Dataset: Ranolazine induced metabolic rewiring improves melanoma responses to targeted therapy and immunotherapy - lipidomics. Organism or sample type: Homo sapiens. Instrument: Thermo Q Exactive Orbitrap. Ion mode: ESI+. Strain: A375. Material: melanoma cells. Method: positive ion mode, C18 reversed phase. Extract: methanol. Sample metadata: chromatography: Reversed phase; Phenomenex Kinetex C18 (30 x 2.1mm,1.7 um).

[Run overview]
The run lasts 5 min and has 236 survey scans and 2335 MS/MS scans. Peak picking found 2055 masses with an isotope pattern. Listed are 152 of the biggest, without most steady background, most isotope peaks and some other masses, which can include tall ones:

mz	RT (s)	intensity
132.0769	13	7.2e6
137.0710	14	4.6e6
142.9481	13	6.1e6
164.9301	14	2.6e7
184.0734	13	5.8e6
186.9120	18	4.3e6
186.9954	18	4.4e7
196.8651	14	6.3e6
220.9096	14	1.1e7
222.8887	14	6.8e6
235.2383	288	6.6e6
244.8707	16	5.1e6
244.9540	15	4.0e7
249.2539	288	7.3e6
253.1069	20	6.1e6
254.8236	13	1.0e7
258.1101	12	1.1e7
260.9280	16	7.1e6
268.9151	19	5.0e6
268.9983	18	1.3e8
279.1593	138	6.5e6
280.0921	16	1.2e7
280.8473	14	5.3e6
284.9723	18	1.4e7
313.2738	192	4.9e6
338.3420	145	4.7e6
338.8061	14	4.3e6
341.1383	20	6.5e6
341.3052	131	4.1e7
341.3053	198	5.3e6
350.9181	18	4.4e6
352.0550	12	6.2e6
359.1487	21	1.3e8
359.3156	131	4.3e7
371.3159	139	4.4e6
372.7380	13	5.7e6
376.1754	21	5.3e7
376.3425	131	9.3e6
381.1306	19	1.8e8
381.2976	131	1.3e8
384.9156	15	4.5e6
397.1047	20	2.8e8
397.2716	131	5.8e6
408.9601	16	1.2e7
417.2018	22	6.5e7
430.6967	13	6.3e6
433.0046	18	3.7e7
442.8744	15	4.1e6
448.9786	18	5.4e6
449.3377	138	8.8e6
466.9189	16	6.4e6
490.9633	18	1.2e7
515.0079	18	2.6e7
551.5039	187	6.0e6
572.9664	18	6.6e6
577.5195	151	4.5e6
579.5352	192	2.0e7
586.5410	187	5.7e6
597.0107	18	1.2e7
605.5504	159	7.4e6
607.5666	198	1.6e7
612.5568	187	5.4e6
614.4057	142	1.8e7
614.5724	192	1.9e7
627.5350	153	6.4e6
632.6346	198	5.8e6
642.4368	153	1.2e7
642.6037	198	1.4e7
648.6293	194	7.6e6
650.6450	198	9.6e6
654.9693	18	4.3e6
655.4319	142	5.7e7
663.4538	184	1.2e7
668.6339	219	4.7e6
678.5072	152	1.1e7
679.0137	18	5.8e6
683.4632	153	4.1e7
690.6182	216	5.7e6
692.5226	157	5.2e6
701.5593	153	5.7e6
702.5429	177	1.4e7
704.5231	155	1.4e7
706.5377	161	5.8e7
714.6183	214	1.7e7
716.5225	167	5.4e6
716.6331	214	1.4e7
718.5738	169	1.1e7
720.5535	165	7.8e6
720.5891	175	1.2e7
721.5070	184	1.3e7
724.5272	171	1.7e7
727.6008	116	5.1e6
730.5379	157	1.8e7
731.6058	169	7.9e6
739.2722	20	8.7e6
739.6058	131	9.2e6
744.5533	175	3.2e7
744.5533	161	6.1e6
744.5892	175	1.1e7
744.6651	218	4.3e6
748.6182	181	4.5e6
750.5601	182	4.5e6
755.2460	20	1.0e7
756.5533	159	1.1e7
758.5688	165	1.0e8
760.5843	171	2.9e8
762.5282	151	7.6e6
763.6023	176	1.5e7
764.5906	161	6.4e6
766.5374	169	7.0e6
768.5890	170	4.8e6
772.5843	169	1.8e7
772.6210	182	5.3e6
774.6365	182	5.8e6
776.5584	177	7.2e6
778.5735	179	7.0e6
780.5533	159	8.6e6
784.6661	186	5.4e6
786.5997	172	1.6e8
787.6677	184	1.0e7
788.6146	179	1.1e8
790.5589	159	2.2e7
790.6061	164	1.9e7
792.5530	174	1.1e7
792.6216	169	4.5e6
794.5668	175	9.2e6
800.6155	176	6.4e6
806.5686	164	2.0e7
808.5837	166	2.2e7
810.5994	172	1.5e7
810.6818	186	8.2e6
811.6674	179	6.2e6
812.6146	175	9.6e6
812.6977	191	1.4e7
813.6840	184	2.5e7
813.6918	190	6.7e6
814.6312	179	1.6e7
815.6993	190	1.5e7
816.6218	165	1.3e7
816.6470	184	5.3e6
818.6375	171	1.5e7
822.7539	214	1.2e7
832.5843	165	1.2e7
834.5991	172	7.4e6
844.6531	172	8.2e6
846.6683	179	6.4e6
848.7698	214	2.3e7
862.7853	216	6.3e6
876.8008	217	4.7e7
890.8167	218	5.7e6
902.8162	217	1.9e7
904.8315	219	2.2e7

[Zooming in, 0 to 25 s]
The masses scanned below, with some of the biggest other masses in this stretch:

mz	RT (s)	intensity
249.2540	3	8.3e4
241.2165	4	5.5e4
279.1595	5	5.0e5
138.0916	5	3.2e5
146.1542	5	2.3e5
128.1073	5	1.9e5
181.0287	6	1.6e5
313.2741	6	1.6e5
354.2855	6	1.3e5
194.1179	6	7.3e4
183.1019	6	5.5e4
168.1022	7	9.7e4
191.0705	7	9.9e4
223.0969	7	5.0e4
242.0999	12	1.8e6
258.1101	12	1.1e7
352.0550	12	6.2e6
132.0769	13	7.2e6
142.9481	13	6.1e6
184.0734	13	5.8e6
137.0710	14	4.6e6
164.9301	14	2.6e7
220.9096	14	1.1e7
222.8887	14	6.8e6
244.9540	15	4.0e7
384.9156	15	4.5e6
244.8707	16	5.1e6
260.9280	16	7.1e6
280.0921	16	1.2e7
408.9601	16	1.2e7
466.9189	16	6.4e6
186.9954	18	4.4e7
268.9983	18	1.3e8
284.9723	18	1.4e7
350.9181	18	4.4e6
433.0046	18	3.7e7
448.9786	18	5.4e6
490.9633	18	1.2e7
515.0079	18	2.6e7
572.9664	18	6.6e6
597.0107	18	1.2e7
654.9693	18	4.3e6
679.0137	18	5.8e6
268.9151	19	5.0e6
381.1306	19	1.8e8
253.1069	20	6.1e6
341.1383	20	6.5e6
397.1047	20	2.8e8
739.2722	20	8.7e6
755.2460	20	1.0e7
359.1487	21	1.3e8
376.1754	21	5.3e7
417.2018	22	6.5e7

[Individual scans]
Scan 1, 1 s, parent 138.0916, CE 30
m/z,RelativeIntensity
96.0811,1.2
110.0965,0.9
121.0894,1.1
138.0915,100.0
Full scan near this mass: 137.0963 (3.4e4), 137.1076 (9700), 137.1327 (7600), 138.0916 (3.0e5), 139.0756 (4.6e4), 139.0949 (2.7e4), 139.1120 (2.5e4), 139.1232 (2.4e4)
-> The ion is C8H12NO+.
Peaks: 96.0811 = C6H10N+ loss of C2H2O; 110.0965 = C7H12N+ loss of CO; 121.0894 = C8H11N+•; 138.0915 = precursor
Possible structures (probability): 1-hydroxy-3,4,5-trimethylpyridin-1-ium, Cc1c[n+](O)cc(C)c1C as [M]+ 0.05; N-(2,6-dimethylphenyl)hydroxylamine, Cc1cccc(C)c1NO as [M+H]+ 0.05; 1-hydroxy-2,4,6-trimethylpyridin-1-ium, Cc1cc(C)[n+](O)c(C)c1 as [M]+ 0.04; not listed 0.86

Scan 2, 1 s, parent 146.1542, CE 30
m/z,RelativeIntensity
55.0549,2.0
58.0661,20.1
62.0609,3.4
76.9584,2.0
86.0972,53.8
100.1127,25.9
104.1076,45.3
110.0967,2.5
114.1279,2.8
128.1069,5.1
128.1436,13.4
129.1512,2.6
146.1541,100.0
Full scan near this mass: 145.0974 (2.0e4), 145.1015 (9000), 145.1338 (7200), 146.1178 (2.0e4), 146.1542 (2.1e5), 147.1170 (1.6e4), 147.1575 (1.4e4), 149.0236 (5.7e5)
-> C8H20NO+; most likely C8H19NO as [M+H]+. No structure assigned. Likely class: Organonitrogen compounds.
Peaks: 58.0661 = C3H8N+ loss of C5H12O; 62.0609 = C2H8NO+ loss of C6H12; 86.0972 = C5H12N+ loss of C3H8O; 100.1127 = C6H14N+ loss of C2H6O; 104.1076 = C5H14NO+ loss of C3H6; 114.1279 = C7H16N+ loss of CH4O; 128.1436 = C8H18N+ loss of H2O; 146.1541 = precursor
Possible structures for C8H19NO [M+H]+ (probability): N-ethyl-N-propylpropan-1-amine oxide, CCC[N+]([O-])(CC)CCC 0.31; CCCC[N+](C)([O-])CCC (in silico) 0.06; not listed 0.63

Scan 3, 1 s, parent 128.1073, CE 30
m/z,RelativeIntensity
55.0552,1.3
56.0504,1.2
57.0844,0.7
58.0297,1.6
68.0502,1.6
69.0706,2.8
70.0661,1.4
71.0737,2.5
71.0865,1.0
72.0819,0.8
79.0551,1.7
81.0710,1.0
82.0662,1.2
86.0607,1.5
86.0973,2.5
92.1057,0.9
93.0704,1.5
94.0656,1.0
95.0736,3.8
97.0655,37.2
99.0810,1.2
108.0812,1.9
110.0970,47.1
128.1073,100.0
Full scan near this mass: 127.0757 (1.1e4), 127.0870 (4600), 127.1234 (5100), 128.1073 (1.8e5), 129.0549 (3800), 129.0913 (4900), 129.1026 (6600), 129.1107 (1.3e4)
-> C7H14NO+; most likely C7H13NO as [M+H]+. No structure assigned.
Peaks: 69.0706 = C5H9+ loss of C2H5NO; 86.0973 = C5H12N+ loss of C2H2O; 97.0655 = C6H9O+ loss of CH5N; 110.0970 = C7H12N+ loss of H2O; 128.1073 = precursor
Possible structures for C7H13NO [M+H]+ (probability): 5-methyliminohexan-2-one, CN=C(C)CCC(C)=O 0.21; not listed 0.79

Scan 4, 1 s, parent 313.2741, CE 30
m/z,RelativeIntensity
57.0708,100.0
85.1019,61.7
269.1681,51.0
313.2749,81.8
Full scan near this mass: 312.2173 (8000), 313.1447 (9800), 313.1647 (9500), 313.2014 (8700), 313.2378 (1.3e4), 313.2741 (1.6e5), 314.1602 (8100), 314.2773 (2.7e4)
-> The ion is C19H37O3+.
Peaks: 57.0708 = C4H9+; 85.1019 = C6H13+; 313.2749 = precursor

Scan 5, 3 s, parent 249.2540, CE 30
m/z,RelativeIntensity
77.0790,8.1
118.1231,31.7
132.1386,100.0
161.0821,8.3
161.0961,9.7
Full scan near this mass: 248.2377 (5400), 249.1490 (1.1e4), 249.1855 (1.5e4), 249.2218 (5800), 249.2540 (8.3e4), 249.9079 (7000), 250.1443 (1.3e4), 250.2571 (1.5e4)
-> Fragments with one fitting formula: 132.1386 C7H18NO+, 118.1231 C6H16NO+.

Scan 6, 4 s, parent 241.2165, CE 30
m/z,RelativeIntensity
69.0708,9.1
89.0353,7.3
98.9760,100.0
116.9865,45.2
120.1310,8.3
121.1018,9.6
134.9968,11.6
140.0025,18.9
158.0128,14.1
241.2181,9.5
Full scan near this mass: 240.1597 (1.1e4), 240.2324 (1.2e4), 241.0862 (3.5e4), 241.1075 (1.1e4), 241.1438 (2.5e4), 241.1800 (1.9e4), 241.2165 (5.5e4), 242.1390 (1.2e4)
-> Fragments with one fitting formula: 69.0708 C5H9+. The spectrum may be mixed.

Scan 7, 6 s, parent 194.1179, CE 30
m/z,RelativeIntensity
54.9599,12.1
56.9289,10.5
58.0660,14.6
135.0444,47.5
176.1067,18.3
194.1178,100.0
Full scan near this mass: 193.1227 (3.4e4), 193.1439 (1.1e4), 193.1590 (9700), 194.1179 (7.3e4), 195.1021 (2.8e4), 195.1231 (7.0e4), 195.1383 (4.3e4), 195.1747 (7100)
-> Precursor loses C3H9N to 135.0444. Fragments with one fitting formula: 58.0660 C3H8N+.

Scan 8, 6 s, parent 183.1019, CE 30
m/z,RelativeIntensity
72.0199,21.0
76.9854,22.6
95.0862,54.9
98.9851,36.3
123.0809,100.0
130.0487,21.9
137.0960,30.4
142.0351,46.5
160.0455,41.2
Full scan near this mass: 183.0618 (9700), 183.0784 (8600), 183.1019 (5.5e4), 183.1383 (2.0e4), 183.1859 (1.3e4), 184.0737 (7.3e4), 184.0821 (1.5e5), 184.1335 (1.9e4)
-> The ion is C10H15O3+. A better scan would help confirm this. The spectrum may be mixed.

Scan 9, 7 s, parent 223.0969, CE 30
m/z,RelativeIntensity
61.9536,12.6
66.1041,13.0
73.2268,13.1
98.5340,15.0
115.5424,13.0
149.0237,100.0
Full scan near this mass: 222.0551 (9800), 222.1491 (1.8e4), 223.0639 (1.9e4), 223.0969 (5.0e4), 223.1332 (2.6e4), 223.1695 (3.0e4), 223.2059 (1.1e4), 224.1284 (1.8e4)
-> C12H15O4+; most likely C12H14O4 as [M+H]+. No structure assigned. A better scan would help confirm this. The spectrum may be mixed.
Peaks: 149.0237 = C8H5O3+ loss of C4H10O
Possible structures for C12H14O4 [M+H]+ (probability): Diethyl phthalate, CCOC(=O)c1ccccc1C(=O)OCC 0.39; Monobutyl phthalate, CCCCOC(=O)c1ccccc1C(=O)O 0.20; not listed 0.41

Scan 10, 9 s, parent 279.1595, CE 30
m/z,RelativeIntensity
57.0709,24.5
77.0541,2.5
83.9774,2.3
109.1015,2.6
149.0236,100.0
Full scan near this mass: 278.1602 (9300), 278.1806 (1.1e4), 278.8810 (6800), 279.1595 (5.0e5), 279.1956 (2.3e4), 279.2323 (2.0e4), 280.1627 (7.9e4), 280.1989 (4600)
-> Tentatively Dibutyl phthalate, CCCCOC(=O)c1ccccc1C(=O)OCCCC or a related isomer (C16H22O4, [M+H]+). Likely class: Benzene and substituted derivatives.
Peaks: 57.0709 = C4H9+; 149.0236 = C8H5O3+
Possible structures for C16H22O4 [M+H]+ (probability): Dibutyl phthalate, CCCCOC(=O)c1ccccc1C(=O)OCCCC 0.48; Diisobutyl phthalate, CC(C)COC(=O)c1ccccc1C(=O)OCC(C)C 0.11; MEHP, CCCCC(CC)COC(=O)c1ccccc1C(=O)O 0.05; Octyl hydrogen phthalate, CCCCCCCCOC(=O)c1ccccc1C(=O)O 0.04; not listed 0.32

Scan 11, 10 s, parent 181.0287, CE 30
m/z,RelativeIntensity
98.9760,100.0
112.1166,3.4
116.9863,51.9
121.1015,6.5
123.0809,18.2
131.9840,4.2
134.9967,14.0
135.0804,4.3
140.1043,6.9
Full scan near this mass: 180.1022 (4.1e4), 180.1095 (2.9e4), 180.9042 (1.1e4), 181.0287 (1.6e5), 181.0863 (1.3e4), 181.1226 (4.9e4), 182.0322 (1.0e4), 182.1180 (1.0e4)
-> Reads as inorganic or metal-containing ion.

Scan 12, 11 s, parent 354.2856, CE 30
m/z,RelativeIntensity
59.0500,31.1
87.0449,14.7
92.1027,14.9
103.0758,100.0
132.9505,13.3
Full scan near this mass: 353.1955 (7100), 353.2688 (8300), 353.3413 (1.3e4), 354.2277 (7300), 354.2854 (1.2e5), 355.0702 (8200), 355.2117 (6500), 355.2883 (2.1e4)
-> Best ion formula, uncertain: C17H40NO6+. Likely class: Organooxygen compounds. A better scan would help confirm this.
Peaks: 59.0500 = C3H7O+; 87.0449 = C4H7O2+; 103.0758 = C5H11O2+
Possible structures for C17H36O6 [M+NH4]+ (probability): CCCCCCOCCOCCOCCOCCOCCOC 0.14; not listed 0.86

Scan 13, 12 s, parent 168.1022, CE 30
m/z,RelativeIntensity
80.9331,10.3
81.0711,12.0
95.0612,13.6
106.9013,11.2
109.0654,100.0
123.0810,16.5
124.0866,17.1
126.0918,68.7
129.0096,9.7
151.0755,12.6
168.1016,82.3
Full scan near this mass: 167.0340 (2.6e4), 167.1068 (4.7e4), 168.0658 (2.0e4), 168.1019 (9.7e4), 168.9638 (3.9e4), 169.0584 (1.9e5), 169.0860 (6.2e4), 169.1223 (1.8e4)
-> C9H14NO2+; most likely C9H13NO2 as [M+H]+. No structure assigned.
Peaks: 81.0711 = C6H9+ loss of C3H5NO2; 109.0654 = C7H9O+ loss of C2H5NO; 123.0810 = C8H11O+ loss of CH3NO; 126.0918 = C7H12NO+ loss of C2H2O; 151.0755 = C9H11O2+ loss of NH3; 168.1016 = precursor
Possible structures (probability): Azaspirodecanedione, O=C1CC2(CCCC2)CC(=O)N1 as [M+H]+ 0.48; p-Tolyl acetate, CC(=O)Oc1ccc(C)cc1 as [M+NH4]+ 0.12; o-Tolyl acetate, CC(=O)Oc1ccccc1C as [M+NH4]+ 0.04; not listed 0.36

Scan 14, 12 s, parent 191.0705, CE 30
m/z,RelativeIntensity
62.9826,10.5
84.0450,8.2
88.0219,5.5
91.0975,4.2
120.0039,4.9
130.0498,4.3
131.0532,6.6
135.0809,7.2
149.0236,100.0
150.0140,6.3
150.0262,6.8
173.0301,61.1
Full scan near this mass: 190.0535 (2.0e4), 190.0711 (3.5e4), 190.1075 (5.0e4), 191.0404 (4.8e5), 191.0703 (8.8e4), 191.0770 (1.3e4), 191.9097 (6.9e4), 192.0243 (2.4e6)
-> Best ion formula, uncertain: C11H11O3+. The spectrum may be mixed.
Peaks: 135.0809 = C9H11O+ loss of C2O2; 149.0236 = C8H5O3+ loss of C3H6
Possible structures for C11H12O4 [M+H-H2O]+ (probability): 2-propoxycarbonylbenzoic acid, CCCOC(=O)c1ccccc1C(=O)O 0.12; not listed 0.88

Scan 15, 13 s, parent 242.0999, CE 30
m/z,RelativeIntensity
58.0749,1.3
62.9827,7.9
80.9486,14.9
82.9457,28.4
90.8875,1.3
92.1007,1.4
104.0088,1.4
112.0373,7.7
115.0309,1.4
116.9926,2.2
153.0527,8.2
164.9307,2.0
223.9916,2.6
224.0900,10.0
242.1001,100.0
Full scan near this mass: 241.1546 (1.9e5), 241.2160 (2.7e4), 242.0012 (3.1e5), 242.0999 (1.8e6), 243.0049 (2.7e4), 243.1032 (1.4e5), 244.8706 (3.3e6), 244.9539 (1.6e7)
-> Best ion formula, uncertain: C9H17NNaO5+. This spectrum alone may not be enough to confirm it.

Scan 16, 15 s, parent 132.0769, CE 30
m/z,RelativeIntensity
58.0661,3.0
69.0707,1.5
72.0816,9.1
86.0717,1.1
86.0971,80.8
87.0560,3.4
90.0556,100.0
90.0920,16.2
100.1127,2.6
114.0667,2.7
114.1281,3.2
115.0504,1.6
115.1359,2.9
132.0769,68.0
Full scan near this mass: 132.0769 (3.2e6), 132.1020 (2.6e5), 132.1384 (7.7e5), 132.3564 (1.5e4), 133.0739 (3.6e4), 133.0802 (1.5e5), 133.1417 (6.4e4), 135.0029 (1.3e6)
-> Likely Creatine, CN(CC(=O)O)C(=N)N (C4H9N3O2, [M+H]+).
Peaks: 90.0556 = C3H8NO2+ loss of CH2N2; 132.0769 = precursor
Possible structures for C4H9N3O2 [M+H]+ (probability): Creatine, CN(CC(=O)O)C(=N)N 0.86; not listed 0.14

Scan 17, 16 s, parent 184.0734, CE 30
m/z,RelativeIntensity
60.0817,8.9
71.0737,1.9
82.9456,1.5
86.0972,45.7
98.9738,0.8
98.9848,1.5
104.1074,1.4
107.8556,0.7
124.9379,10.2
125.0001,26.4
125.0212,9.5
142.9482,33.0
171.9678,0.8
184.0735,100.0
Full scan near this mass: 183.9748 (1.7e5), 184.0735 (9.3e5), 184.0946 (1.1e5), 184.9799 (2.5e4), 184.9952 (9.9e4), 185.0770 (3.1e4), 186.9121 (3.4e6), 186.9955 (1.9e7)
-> [M]+ of C5H15NO4P; best candidate, uncertain: Phosphocholine, C[N+](C)(C)CCOP(=O)([O-])O.
Peaks: 60.0817 = C3H10N+; 86.0972 = C5H12N+ loss of H3PO4; 125.0001 = C2H6O4P+ loss of C3H9N; 184.0735 = precursor
Possible structures for C5H14NO4P [M]+ (probability): Phosphocholine, C[N+](C)(C)CCOP(=O)([O-])O 0.55; not listed 0.45

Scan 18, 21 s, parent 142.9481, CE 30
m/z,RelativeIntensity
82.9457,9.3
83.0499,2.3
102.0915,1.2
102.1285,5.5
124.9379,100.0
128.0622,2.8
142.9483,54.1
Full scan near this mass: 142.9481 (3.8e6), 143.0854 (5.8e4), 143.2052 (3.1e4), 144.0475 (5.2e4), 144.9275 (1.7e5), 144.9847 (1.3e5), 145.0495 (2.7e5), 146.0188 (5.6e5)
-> Precursor loses H2O to 124.9379.

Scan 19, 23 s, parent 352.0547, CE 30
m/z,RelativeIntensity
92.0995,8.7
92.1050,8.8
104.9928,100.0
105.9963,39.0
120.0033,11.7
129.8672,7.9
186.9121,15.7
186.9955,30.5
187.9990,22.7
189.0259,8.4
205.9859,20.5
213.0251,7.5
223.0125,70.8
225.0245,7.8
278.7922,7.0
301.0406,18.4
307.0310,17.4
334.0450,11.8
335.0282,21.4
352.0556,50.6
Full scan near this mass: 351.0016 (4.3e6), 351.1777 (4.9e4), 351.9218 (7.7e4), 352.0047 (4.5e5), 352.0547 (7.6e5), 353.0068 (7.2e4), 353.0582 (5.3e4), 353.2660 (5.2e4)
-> Precursor loses H2O to 334.0450, C5H7NO3 to 223.0125.

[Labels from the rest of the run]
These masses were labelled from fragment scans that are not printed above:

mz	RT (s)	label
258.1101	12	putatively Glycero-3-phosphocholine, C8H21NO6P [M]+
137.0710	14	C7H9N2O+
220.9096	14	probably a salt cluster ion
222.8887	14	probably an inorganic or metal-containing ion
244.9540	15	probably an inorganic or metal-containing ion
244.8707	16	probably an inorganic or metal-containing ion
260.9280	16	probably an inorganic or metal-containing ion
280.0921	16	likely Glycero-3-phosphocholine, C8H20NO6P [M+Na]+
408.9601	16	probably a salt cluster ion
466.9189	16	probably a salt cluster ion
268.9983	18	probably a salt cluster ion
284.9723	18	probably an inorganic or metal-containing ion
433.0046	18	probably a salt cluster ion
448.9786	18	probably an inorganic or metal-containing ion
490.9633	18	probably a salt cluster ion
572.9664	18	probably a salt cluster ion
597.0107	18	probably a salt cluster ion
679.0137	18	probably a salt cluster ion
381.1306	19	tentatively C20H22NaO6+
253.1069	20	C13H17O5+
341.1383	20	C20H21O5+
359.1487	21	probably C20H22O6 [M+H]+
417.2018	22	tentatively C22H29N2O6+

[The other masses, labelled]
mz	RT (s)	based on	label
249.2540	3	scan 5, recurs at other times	not assigned (perhaps background, or a peak's tail)
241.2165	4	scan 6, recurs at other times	not assigned (perhaps background, or a peak's tail)
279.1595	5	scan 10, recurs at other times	tentatively Dibutyl phthalate or an isomer, C16H22O4 [M+H]+, usually a lab contaminant (perhaps background, or a peak's tail)
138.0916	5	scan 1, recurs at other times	C8H12NO+ (perhaps background, or a peak's tail)
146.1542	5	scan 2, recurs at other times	probably C8H19NO [M+H]+ (perhaps background, or a peak's tail)
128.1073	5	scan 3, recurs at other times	probably C7H13NO [M+H]+ (perhaps background, or a peak's tail)
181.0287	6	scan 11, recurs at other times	probably an inorganic or metal-containing ion (perhaps background, or a peak's tail)
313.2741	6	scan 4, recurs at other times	C19H37O3+ (perhaps background, or a peak's tail)
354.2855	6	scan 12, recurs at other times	tentatively C17H40NO6+ (perhaps background, or a peak's tail)
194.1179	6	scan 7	not assigned
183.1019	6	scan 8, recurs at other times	probably C10H15O3+ (the spectrum may be mixed) (perhaps background, or a peak's tail)
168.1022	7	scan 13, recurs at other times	probably C9H13NO2 [M+H]+ (perhaps background, or a peak's tail)
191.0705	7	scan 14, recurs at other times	tentatively C11H11O3+ (the spectrum may be mixed) (perhaps background, or a peak's tail)
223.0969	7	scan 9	probably C12H14O4 [M+H]+ (the spectrum may be mixed)
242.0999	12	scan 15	tentatively C9H17NNaO5+
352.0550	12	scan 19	not assigned
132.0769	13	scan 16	likely Creatine, C4H9N3O2 [M+H]+
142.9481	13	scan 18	not assigned
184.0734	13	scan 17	tentatively Phosphocholine, C5H15NO4P [M]+
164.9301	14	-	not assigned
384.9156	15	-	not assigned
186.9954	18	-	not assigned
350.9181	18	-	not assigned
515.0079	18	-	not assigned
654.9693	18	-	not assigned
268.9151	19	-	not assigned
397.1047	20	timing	probably [M+K]+ of the molecule that gives 359.1487 (C20H22O6)
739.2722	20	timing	probably [2M+Na]+ of the molecule that gives 359.1487 (C20H22O6)
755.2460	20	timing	probably [2M+K]+ of the molecule that gives 359.1487 (C20H22O6)
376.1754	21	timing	probably [M+NH4]+ of the molecule that gives 359.1487 (C20H22O6)

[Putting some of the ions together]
- At 21 s, 5 masses probably come from one molecule, C20H22O6: 359.1487 [M+H]+, 376.1754 [M+NH4]+, 397.1047 [M+K]+, 739.2722 [2M+Na]+ and 755.2460 [2M+K]+.